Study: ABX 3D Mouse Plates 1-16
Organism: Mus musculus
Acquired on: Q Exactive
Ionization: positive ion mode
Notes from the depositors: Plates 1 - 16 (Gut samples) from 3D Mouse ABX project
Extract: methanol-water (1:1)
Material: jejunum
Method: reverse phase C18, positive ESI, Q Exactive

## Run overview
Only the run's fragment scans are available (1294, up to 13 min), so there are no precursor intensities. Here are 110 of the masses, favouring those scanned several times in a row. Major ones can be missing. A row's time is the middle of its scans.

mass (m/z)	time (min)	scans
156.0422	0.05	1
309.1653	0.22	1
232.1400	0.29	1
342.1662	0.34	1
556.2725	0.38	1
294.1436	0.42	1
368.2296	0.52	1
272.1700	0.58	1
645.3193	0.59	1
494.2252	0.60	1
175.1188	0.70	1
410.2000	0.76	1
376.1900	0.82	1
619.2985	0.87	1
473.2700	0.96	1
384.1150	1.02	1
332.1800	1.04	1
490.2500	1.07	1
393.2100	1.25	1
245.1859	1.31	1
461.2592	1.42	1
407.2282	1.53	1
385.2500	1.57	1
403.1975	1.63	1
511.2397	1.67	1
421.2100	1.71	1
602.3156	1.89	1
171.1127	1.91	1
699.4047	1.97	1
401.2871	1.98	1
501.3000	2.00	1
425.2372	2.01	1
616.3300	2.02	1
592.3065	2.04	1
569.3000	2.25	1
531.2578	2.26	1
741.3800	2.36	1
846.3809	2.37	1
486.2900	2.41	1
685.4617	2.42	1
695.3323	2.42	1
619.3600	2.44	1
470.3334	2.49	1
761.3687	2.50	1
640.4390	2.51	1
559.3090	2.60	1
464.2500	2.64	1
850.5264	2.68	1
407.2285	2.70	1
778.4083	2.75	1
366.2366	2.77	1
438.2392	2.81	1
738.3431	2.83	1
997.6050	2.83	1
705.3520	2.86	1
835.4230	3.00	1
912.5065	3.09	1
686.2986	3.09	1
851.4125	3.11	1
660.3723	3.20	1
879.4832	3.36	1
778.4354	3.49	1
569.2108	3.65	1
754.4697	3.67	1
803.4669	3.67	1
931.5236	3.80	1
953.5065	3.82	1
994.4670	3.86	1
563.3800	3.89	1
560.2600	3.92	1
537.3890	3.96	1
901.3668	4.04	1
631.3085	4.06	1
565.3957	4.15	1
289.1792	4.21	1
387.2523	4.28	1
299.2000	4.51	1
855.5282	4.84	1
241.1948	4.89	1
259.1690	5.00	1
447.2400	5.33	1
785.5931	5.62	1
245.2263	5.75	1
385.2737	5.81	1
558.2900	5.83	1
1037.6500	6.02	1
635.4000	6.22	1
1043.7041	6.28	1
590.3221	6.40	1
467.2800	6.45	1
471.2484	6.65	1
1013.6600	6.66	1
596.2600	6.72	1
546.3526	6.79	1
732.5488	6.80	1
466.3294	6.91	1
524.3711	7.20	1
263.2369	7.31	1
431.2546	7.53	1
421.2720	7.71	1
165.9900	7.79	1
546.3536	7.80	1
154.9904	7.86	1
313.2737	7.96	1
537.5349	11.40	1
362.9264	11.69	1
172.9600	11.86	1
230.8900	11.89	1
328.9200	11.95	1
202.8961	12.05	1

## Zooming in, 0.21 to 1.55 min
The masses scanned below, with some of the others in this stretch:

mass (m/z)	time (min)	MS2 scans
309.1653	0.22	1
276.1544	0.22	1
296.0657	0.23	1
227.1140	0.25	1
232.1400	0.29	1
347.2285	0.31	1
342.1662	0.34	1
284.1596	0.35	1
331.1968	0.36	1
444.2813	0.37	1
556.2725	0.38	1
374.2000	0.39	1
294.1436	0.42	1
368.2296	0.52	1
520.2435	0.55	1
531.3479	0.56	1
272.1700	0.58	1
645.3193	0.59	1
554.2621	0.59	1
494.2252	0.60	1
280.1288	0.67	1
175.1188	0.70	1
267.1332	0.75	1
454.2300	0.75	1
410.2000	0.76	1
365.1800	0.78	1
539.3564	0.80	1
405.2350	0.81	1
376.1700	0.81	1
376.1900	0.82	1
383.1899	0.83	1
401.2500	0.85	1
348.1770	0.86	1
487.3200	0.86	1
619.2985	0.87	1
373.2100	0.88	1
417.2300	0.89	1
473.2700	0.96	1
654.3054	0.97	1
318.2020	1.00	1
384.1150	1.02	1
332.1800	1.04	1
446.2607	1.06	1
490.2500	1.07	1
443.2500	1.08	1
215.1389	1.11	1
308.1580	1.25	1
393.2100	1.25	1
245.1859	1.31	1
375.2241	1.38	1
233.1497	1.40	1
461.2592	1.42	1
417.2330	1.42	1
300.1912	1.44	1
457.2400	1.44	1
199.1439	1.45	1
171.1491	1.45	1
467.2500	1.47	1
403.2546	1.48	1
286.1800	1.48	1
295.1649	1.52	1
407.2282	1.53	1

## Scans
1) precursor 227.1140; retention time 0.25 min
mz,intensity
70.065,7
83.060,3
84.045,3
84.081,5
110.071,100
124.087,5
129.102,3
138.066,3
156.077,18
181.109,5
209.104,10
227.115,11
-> Level 3: related to the [M+H]+ ion of Histidinyl-Isoleucine, CCC(C)C(NC(=O)C(N)Cc1c[nH]cn1)C(=O)O, with -C3H6 (-42.0470 Da). So [M+H]+ of C9H14N4O3.
Peak formulas, by exact mass:
227.115 C9H15N4O3+ (precursor)
209.104 C9H13N4O2+
181.109 C8H13N4O+
156.077 C6H10N3O2+
138.066 C6H8N3O+
110.071 C5H8N3+
84.081 C5H10N+
84.045 C4H6NO+
83.060 C4H7N2+
70.065 C4H8N+

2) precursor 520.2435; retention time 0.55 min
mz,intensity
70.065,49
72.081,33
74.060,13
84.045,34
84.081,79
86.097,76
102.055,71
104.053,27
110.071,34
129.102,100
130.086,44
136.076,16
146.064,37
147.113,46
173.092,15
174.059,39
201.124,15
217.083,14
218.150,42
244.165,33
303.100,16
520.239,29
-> Likely formula C21H37N5O8S ([M+H]+, ion C21H38N5O8S+). Likely class: Polypeptides.
Peak formulas, by exact mass:
520.239 C21H38N5O8S+ (precursor)
303.100 C12H19N2O5S+
244.165 C11H22N3O3+
218.150 C9H20N3O3+
217.083 C8H13N2O5+
201.124 C9H17N2O3+
174.059 C7H12NO2S+
173.092 C7H13N2O3+
147.113 C6H15N2O2+
146.064 C6H12NOS+
136.076 C8H10NO+
130.086 C6H12NO2+
110.071 C5H8N3+
104.053 C4H10NS+
102.055 C4H8NO2+
86.097 C5H12N+
84.081 C5H10N+
84.045 C4H6NO+
74.060 C3H8NO+
72.081 C4H10N+
70.065 C4H8N+
Ranked candidates for C21H37N5O8S [M+H]+:
22% CSCCC(NC(C)=O)C(=O)NC(CCC(=O)O)C(=O)NC(C)C(=O)NC(CCCCN)C(=O)O (in silico)
78% not listed

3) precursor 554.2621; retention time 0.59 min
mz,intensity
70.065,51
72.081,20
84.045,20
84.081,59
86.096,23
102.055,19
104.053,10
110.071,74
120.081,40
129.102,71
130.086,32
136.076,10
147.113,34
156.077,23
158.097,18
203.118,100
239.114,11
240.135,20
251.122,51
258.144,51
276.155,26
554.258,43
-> Likely formula C25H39N5O7S ([M+H]+, ion C25H40N5O7S+). Likely class: Polypeptides.
Peak formulas, by exact mass:
276.155 C11H22N3O5+
240.135 C11H18N3O3+
203.118 C12H15N2O+
158.097 C11H12N+
156.077 C6H10N3O2+
147.113 C6H15N2O2+
136.076 C8H10NO+
130.086 C6H12NO2+
120.081 C8H10N+
110.071 C5H8N3+
104.053 C4H10NS+
102.055 C4H8NO2+
86.096 C5H12N+
84.081 C5H10N+
84.045 C4H6NO+
72.081 C4H10N+
70.065 C4H8N+
Ranked candidates for C25H39N5O7S [M+H]+:
21% CSCCC(NC(=O)C(N)Cc1ccccc1)C(=O)NC(CCC(=O)O)C(=O)NC(CCCCN)C(=O)O (in silico)
79% not listed

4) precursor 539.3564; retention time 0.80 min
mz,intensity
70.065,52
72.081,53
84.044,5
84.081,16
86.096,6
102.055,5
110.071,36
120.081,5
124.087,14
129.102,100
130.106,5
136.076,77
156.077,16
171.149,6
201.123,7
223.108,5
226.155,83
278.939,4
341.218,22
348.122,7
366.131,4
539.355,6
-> Ion formula probably C26H47N6O6+. A better scan would help confirm this.
Peak formulas, by exact mass:
539.355 C26H47N6O6+ (precursor)
341.218 C16H29N4O4+
226.155 C11H20N3O2+
223.108 C11H15N2O3+
201.123 C9H17N2O3+
171.149 C9H19N2O+
156.077 C6H10N3O2+
136.076 C8H10NO+
124.087 C6H10N3+
120.081 C8H10N+
110.071 C5H8N3+
102.055 C4H8NO2+
86.096 C5H12N+
84.081 C5H10N+
84.044 C4H6NO+
72.081 C4H10N+
70.065 C4H8N+
Ranked candidates for C26H46N6O6 [M+H]+:
11% CC(C)C(N)C(=O)NC(C(=O)N1CCCC1C(=O)NC(CCCCN)C(=O)N1CCCC1C(=O)O)C(C)C (in silico)
89% not listed

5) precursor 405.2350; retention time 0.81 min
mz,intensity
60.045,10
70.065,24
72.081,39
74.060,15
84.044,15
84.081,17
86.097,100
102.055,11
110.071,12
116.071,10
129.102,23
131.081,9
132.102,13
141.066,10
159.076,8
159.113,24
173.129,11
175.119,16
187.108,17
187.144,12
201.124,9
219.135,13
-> Ion formula probably C17H33N4O7+.
Peak formulas, by exact mass:
219.135 C9H19N2O4+
201.124 C9H17N2O3+
187.144 C9H19N2O2+
187.108 C8H15N2O3+
175.119 C6H15N4O2+
173.129 C8H17N2O2+
159.113 C7H15N2O2+
159.076 C6H11N2O3+
141.066 C6H9N2O2+
132.102 C6H14NO2+
131.081 C5H11N2O2+
116.071 C5H10NO2+
110.071 C5H8N3+
102.055 C4H8NO2+
86.097 C5H12N+
84.081 C5H10N+
84.044 C4H6NO+
74.060 C3H8NO+
72.081 C4H10N+
70.065 C4H8N+
60.045 C2H6NO+

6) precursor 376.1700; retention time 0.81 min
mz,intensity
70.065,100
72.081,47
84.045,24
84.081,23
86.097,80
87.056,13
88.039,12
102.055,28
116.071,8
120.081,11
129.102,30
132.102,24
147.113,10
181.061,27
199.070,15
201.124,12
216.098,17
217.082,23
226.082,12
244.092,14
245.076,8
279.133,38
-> Likely formula C15H25N3O8 ([M+H]+, ion C15H26N3O8+). Likely class: Polypeptides.
Peak formulas, by exact mass:
279.133 C14H19N2O4+
245.076 C9H13N2O6+
226.082 C9H12N3O4+
217.082 C8H13N2O5+
216.098 C8H14N3O4+
201.124 C9H17N2O3+
181.061 C8H9N2O3+
147.113 C6H15N2O2+
132.102 C6H14NO2+
120.081 C8H10N+
116.071 C5H10NO2+
102.055 C4H8NO2+
88.039 C3H6NO2+
87.056 C3H7N2O+
86.097 C5H12N+
84.081 C5H10N+
84.045 C4H6NO+
72.081 C4H10N+
70.065 C4H8N+
Ranked candidates for C15H25N3O8 [M+H]+:
12% Asp-Glu-Ile, CCC(C)C(NC(=O)C(CCC(=O)O)NC(=O)C(N)CC(=O)O)C(=O)O
10% Asp-Glu-Leu, CC(C)CC(NC(=O)C(CCC(=O)O)NC(=O)C(N)CC(=O)O)C(=O)O
3% Glu-Asp-Leu, CC(C)CC(NC(=O)C(CC(=O)O)NC(=O)C(N)CCC(=O)O)C(=O)O
75% not listed

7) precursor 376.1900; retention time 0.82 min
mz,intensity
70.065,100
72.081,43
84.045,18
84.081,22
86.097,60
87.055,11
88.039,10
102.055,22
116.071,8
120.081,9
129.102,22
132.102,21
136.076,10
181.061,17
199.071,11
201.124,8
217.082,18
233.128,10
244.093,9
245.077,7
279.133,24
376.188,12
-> Formula candidates: C16H30N3O5S+ 0.50. If right, neutral C16H29N3O5S, [M+H]+. If C16H30N3O5S+: peaks explained: 279.133 C14H19N2O4+, 244.093 C9H14N3O5+, 233.128 C13H17N2O2+, 217.082 C8H13N2O5+, 201.124 C9H17N2O3+, 199.071 C8H11N2O4+, 181.061 C8H9N2O3+, 136.076 C8H10NO+, 132.102 C6H14NO2+, 120.081 C8H10N+, 116.071 C5H10NO2+, 102.055 C4H8NO2+, 88.039 C3H6NO2+, 87.055 C3H7N2O+, 86.097 C5H12N+, 84.081 C5H10N+, 84.045 C4H6NO+, 72.081 C4H10N+, 70.065 C4H8N+. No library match.

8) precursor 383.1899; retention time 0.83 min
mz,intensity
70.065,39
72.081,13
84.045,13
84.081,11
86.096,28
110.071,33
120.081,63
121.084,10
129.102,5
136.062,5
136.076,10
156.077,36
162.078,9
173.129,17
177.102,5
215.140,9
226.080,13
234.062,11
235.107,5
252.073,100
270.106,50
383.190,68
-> Ion formula probably C15H28N4NaO6+.
Peak formulas, by exact mass:
383.190 C15H28N4NaO6+ (precursor)
270.106 C9H17N3NaO5+
252.073 C9H13N2NaO5+•
235.107 C12H15N2O3+
226.080 C7H13N3NaO4+
215.140 C10H19N2O3+
177.102 C10H13N2O+
173.129 C8H17N2O2+
156.077 C6H10N3O2+
136.076 C8H10NO+
120.081 C8H10N+
110.071 C5H8N3+
86.096 C5H12N+
84.081 C5H10N+
84.045 C4H6NO+
72.081 C4H10N+
70.065 C4H8N+

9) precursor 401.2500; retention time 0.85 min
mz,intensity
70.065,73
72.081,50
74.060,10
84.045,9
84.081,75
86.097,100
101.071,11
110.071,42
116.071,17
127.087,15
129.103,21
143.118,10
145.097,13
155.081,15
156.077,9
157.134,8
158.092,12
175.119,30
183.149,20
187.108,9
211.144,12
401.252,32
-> By mass alone: 158.092 C6H12N3O2+, 157.134 C8H17N2O+, 156.077 C6H10N3O2+, 145.097 C6H13N2O2+, 143.118 C7H15N2O+, 127.087 C6H11N2O+, 116.071 C5H10NO2+, 110.071 C5H8N3+, 101.071 C4H9N2O+, 86.097 C5H12N+, 84.081 C5H10N+, 84.045 C4H6NO+, 74.060 C3H8NO+, 72.081 C4H10N+, 70.065 C4H8N+. Formula candidates: C17H33N6O5+ 0.11. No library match. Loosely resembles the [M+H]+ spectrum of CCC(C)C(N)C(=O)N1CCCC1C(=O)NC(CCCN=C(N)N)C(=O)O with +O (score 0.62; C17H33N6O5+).

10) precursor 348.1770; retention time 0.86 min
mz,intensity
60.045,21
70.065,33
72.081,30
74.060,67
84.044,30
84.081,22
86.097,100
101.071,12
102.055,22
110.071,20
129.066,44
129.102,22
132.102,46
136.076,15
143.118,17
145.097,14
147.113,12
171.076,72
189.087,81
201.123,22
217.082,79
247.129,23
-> [M+H]+ of C14H25N3O7; a weak lead is Thr-Asp-Ile, CCC(C)C(NC(=O)C(CC(=O)O)NC(=O)C(N)C(C)O)C(=O)O or something close to it. Likely class: Polypeptides.
Peak formulas, by exact mass:
247.129 C10H19N2O5+
217.082 C8H13N2O5+
201.123 C9H17N2O3+
189.087 C7H13N2O4+
171.076 C7H11N2O3+
147.113 C6H15N2O2+
145.097 C6H13N2O2+
143.118 C7H15N2O+
136.076 C8H10NO+
132.102 C6H14NO2+
129.066 C5H9N2O2+
110.071 C5H8N3+
102.055 C4H8NO2+
101.071 C4H9N2O+
86.097 C5H12N+
84.081 C5H10N+
84.044 C4H6NO+
74.060 C3H8NO+
72.081 C4H10N+
70.065 C4H8N+
60.045 C2H6NO+
Ranked candidates for C14H25N3O7 [M+H]+:
29% Thr-Asp-Ile, CCC(C)C(NC(=O)C(CC(=O)O)NC(=O)C(N)C(C)O)C(=O)O
10% Thr-Asp-Leu, CC(C)CC(NC(=O)C(CC(=O)O)NC(=O)C(N)C(C)O)C(=O)O
61% not listed

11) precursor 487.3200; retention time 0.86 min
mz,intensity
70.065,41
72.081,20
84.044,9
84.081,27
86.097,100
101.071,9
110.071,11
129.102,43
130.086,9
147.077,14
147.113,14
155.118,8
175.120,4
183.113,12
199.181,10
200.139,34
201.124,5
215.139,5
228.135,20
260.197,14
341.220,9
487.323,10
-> By mass alone: 155.118 C8H15N2O+, 147.113 C6H15N2O2+, 147.077 C5H11N2O3+, 130.086 C6H12NO2+, 110.071 C5H8N3+, 101.071 C4H9N2O+, 86.097 C5H12N+, 84.081 C5H10N+, 84.044 C4H6NO+, 72.081 C4H10N+, 70.065 C4H8N+. No confident formula. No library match.

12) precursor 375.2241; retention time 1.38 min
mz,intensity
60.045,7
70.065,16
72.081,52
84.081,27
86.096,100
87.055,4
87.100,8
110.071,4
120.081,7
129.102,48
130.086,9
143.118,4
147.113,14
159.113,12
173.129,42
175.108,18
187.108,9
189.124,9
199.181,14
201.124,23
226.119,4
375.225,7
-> Likely formula C16H30N4O6 ([M+H]+, ion C16H31N4O6+). Likely class: Polypeptides.
Peak formulas, by exact mass:
375.225 C16H31N4O6+ (precursor)
201.124 C9H17N2O3+
199.181 C11H23N2O+
189.124 C8H17N2O3+
187.108 C8H15N2O3+
175.108 C7H15N2O3+
173.129 C8H17N2O2+
159.113 C7H15N2O2+
147.113 C6H15N2O2+
130.086 C6H12NO2+
120.081 C8H10N+
87.055 C3H7N2O+
86.096 C5H12N+
84.081 C5H10N+
72.081 C4H10N+
70.065 C4H8N+
60.045 C2H6NO+

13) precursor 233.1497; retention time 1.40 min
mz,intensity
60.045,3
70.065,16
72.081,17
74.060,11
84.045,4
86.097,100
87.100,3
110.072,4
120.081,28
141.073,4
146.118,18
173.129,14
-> Likely formula C10H20N2O4 ([M+H]+, ion C10H21N2O4+). Likely class: Carboxylic acids and derivatives.
Peak formulas, by exact mass:
173.129 C8H17N2O2+
146.118 C7H16NO2+
120.081 C8H10N+
86.097 C5H12N+
74.060 C3H8NO+
72.081 C4H10N+
70.065 C4H8N+
Ranked candidates for C10H20N2O4 [M+H]+:
12% CCC(C)C(NC(=O)C(N)CO)C(=O)OC (in silico)
88% not listed

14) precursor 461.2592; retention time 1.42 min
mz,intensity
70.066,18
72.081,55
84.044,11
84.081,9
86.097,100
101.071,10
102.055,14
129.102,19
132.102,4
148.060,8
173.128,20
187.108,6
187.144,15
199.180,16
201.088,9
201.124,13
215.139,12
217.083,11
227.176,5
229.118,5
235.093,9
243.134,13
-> Likely formula C20H36N4O8 ([M+H]+, ion C20H37N4O8+). Likely class: Polypeptides.
Peak formulas, by exact mass:
243.134 C11H19N2O4+
235.093 C8H15N2O6+
229.118 C10H17N2O4+
227.176 C12H23N2O2+
217.083 C8H13N2O5+
215.139 C10H19N2O3+
201.124 C9H17N2O3+
201.088 C8H13N2O4+
199.180 C11H23N2O+
187.144 C9H19N2O2+
187.108 C8H15N2O3+
173.128 C8H17N2O2+
148.060 C5H10NO4+
132.102 C6H14NO2+
102.055 C4H8NO2+
101.071 C4H9N2O+
86.097 C5H12N+
84.081 C5H10N+
84.044 C4H6NO+
72.081 C4H10N+
70.066 C4H8N+

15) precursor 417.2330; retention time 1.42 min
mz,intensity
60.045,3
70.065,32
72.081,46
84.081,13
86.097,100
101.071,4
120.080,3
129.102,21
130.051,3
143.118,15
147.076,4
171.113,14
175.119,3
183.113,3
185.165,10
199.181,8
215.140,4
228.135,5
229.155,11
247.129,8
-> Likely formula C18H32N4O7 ([M+H]+, ion C18H33N4O7+). Likely class: Polypeptides.
Peak formulas, by exact mass:
247.129 C10H19N2O5+
229.155 C11H21N2O3+
228.135 C10H18N3O3+
199.181 C11H23N2O+
185.165 C10H21N2O+
171.113 C8H15N2O2+
147.076 C5H11N2O3+
143.118 C7H15N2O+
101.071 C4H9N2O+
86.097 C5H12N+
84.081 C5H10N+
72.081 C4H10N+
70.065 C4H8N+

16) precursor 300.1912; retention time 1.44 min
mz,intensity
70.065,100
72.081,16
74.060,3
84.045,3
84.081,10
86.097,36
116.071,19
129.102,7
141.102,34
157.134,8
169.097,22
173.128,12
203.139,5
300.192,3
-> Likely formula C14H25N3O4 ([M+H]+, ion C14H26N3O4+). Likely class: Carboxylic acids and derivatives.
Peak formulas, by exact mass:
300.192 C14H26N3O4+ (precursor)
203.139 C9H19N2O3+
173.128 C8H17N2O2+
169.097 C8H13N2O2+
157.134 C8H17N2O+
141.102 C7H13N2O+
116.071 C5H10NO2+
86.097 C5H12N+
84.081 C5H10N+
72.081 C4H10N+
70.065 C4H8N+
Ranked candidates for C14H25N3O4 [M+H]+:
20% Ala-Ile-Pro, CCC(C)C(NC(=O)C(C)N)C(=O)N1CCCC1C(=O)O
7% Ala-Leu-Pro, CC(C)CC(NC(=O)C(C)N)C(=O)N1CCCC1C(=O)O
73% not listed

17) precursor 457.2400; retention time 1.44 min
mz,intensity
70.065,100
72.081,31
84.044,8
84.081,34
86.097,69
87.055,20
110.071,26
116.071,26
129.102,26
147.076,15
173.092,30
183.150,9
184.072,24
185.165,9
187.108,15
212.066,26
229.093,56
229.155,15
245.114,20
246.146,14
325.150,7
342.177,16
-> Likely formula C19H32N6O7 ([M+H]+, ion C19H33N6O7+). Likely class: Polypeptides.
Peak formulas, by exact mass:
342.177 C14H24N5O5+
325.150 C14H21N4O5+
246.146 C10H20N3O4+
229.155 C11H21N2O3+
229.093 C8H13N4O4+
212.066 C8H10N3O4+
187.108 C8H15N2O3+
185.165 C10H21N2O+
184.072 C7H10N3O3+
183.150 C10H19N2O+
173.092 C7H13N2O3+
147.076 C5H11N2O3+
116.071 C5H10NO2+
110.071 C5H8N3+
87.055 C3H7N2O+
86.097 C5H12N+
84.081 C5H10N+
84.044 C4H6NO+
72.081 C4H10N+
70.065 C4H8N+
Ranked candidates for C19H32N6O7 [M+H]+:
11% CC(C)CC(NC(=O)C(CC(N)=O)NC(=O)C(N)CC(N)=O)C(=O)N1CCCC1C(=O)O (in silico)
5% CCC(C)C(NC(=O)C(CC(N)=O)NC(=O)C(N)CC(N)=O)C(=O)N1CCCC1C(=O)O (in silico)
84% not listed

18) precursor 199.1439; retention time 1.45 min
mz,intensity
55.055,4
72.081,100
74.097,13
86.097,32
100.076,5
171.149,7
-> Composition C10H19N2O2+; not identified further.
Peak formulas, by exact mass:
171.149 C9H19N2O+
100.076 C5H10NO+
86.097 C5H12N+
74.097 C4H12N+
72.081 C4H10N+
55.055 C4H7+

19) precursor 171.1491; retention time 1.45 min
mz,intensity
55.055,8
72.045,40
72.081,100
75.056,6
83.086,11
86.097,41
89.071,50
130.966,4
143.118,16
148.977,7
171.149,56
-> Likely formula C9H18N2O ([M+H]+, ion C9H19N2O+).
Peak formulas, by exact mass:
171.149 C9H19N2O+ (precursor)
143.118 C7H15N2O+
89.071 C3H9N2O+
86.097 C5H12N+
83.086 C6H11+
75.056 C2H7N2O+
72.081 C4H10N+
72.045 C3H6NO+
55.055 C4H7+
Ranked candidates for C9H18N2O [M+H]+:
17% 3-Cyclohexyl-1,1-dimethylurea, CN(C)C(=O)NC1CCCCC1
83% not listed

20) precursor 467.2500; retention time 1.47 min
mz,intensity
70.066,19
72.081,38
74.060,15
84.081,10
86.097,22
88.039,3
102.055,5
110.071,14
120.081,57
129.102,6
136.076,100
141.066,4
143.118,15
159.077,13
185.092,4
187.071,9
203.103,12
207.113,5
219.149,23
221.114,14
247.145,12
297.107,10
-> Likely formula C22H34N4O7 ([M+H]+, ion C22H35N4O7+). Likely class: Polypeptides.
Peak formulas, by exact mass:
297.107 C13H17N2O6+
247.145 C14H19N2O2+
221.114 C8H17N2O5+
219.149 C13H19N2O+
207.113 C11H15N2O2+
203.103 C8H15N2O4+
187.071 C7H11N2O4+
185.092 C8H13N2O3+
159.077 C6H11N2O3+
143.118 C7H15N2O+
141.066 C6H9N2O2+
136.076 C8H10NO+
120.081 C8H10N+
110.071 C5H8N3+
102.055 C4H8NO2+
86.097 C5H12N+
84.081 C5H10N+
74.060 C3H8NO+
72.081 C4H10N+
70.066 C4H8N+
Ranked candidates for C22H34N4O7 [M+H]+:
11% CC(C)C(NC(=O)C(N)Cc1ccccc1)C(=O)NC(C(=O)NC(C(=O)O)C(C)O)C(C)O (in silico)
6% CC(C)C(N)C(=O)NC(Cc1ccccc1)C(=O)NC(C(=O)NC(C(=O)O)C(C)O)C(C)O (in silico)
83% not listed

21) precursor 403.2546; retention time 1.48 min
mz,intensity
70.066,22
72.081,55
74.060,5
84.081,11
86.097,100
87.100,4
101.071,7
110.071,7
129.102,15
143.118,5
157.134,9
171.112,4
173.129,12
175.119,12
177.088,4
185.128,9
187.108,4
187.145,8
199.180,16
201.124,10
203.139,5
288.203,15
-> Likely formula C18H34N4O6 ([M+H]+, ion C18H35N4O6+).
Peak formulas, by exact mass:
203.139 C9H19N2O3+
201.124 C9H17N2O3+
199.180 C11H23N2O+
187.145 C9H19N2O2+
187.108 C8H15N2O3+
185.128 C9H17N2O2+
175.119 C6H15N4O2+
173.129 C8H17N2O2+
157.134 C8H17N2O+
143.118 C7H15N2O+
110.071 C5H8N3+
101.071 C4H9N2O+
86.097 C5H12N+
84.081 C5H10N+
74.060 C3H8NO+
72.081 C4H10N+
70.066 C4H8N+

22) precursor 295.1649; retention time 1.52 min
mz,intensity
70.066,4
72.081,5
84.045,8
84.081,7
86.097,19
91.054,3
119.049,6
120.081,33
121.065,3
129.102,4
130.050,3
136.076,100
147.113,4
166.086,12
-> C15H22N2O4, seen as [M+H]+. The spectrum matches H-Tyr-Leu-OH, CC(C)CC(NC(=O)C(N)Cc1ccc(O)cc1)C(=O)O (MSI level 2). Stereochemistry is not determined. (Carboxylic acids and derivatives).
Peak formulas, by exact mass:
166.086 C9H12NO2+
136.076 C8H10NO+
121.065 C8H9O+
120.081 C8H10N+
119.049 C8H7O+
91.054 C7H7+
86.097 C5H12N+
84.081 C5H10N+
84.045 C4H6NO+
72.081 C4H10N+
70.066 C4H8N+

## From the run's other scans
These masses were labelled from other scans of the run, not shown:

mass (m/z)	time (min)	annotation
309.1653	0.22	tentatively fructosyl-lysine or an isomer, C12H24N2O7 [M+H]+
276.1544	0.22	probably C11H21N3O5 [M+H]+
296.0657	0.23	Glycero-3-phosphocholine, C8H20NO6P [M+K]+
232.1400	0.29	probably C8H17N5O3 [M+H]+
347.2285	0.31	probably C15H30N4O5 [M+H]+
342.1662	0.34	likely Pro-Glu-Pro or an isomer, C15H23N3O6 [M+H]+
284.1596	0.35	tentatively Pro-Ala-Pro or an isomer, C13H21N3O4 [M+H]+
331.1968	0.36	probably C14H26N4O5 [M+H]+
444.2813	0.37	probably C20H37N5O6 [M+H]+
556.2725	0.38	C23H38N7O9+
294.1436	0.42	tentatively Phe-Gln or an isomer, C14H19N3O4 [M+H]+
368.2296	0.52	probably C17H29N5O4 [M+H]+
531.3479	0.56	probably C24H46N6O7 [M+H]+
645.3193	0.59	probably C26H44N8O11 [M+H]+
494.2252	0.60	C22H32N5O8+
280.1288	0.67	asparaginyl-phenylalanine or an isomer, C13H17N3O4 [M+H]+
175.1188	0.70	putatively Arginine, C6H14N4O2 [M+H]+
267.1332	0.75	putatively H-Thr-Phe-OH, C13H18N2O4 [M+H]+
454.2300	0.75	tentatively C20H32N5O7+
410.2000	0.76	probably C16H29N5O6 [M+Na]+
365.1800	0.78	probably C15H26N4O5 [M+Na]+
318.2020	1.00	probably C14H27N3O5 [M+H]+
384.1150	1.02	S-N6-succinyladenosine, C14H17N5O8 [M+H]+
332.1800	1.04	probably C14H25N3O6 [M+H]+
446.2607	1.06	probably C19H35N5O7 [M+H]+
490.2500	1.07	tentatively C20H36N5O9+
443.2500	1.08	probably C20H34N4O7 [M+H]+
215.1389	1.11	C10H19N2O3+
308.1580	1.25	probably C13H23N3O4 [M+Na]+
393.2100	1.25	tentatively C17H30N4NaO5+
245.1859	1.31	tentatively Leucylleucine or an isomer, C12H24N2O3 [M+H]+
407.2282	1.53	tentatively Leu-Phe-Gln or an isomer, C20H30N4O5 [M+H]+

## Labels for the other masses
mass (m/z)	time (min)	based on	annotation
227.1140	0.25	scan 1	probably C9H14N4O3 [M+H]+
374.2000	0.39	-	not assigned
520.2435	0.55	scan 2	probably C21H37N5O8S [M+H]+
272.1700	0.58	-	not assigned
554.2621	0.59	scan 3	probably C25H39N5O7S [M+H]+
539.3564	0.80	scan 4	tentatively C26H47N6O6+
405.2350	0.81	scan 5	tentatively C17H33N4O7+
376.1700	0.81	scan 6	probably C15H25N3O8 [M+H]+
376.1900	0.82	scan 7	not assigned
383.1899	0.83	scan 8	tentatively C15H28N4NaO6+
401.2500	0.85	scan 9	not assigned
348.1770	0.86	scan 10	tentatively Thr-Asp-Ile or an isomer, C14H25N3O7 [M+H]+
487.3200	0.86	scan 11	not assigned
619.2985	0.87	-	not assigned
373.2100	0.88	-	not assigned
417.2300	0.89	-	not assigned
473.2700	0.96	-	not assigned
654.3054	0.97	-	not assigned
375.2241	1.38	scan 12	probably C16H30N4O6 [M+H]+
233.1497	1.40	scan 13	probably C10H20N2O4 [M+H]+
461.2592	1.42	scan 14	probably C20H36N4O8 [M+H]+
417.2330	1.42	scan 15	probably C18H32N4O7 [M+H]+
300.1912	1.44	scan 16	probably C14H25N3O4 [M+H]+
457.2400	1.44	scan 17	probably C19H32N6O7 [M+H]+
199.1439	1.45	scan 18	C10H19N2O2+
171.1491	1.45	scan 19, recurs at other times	probably C9H18N2O [M+H]+ (perhaps background, or a peak's tail)
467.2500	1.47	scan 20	probably C22H34N4O7 [M+H]+
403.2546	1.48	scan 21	probably C18H34N4O6 [M+H]+
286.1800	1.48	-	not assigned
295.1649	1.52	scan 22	putatively H-Tyr-Leu-OH or an isomer, C15H22N2O4 [M+H]+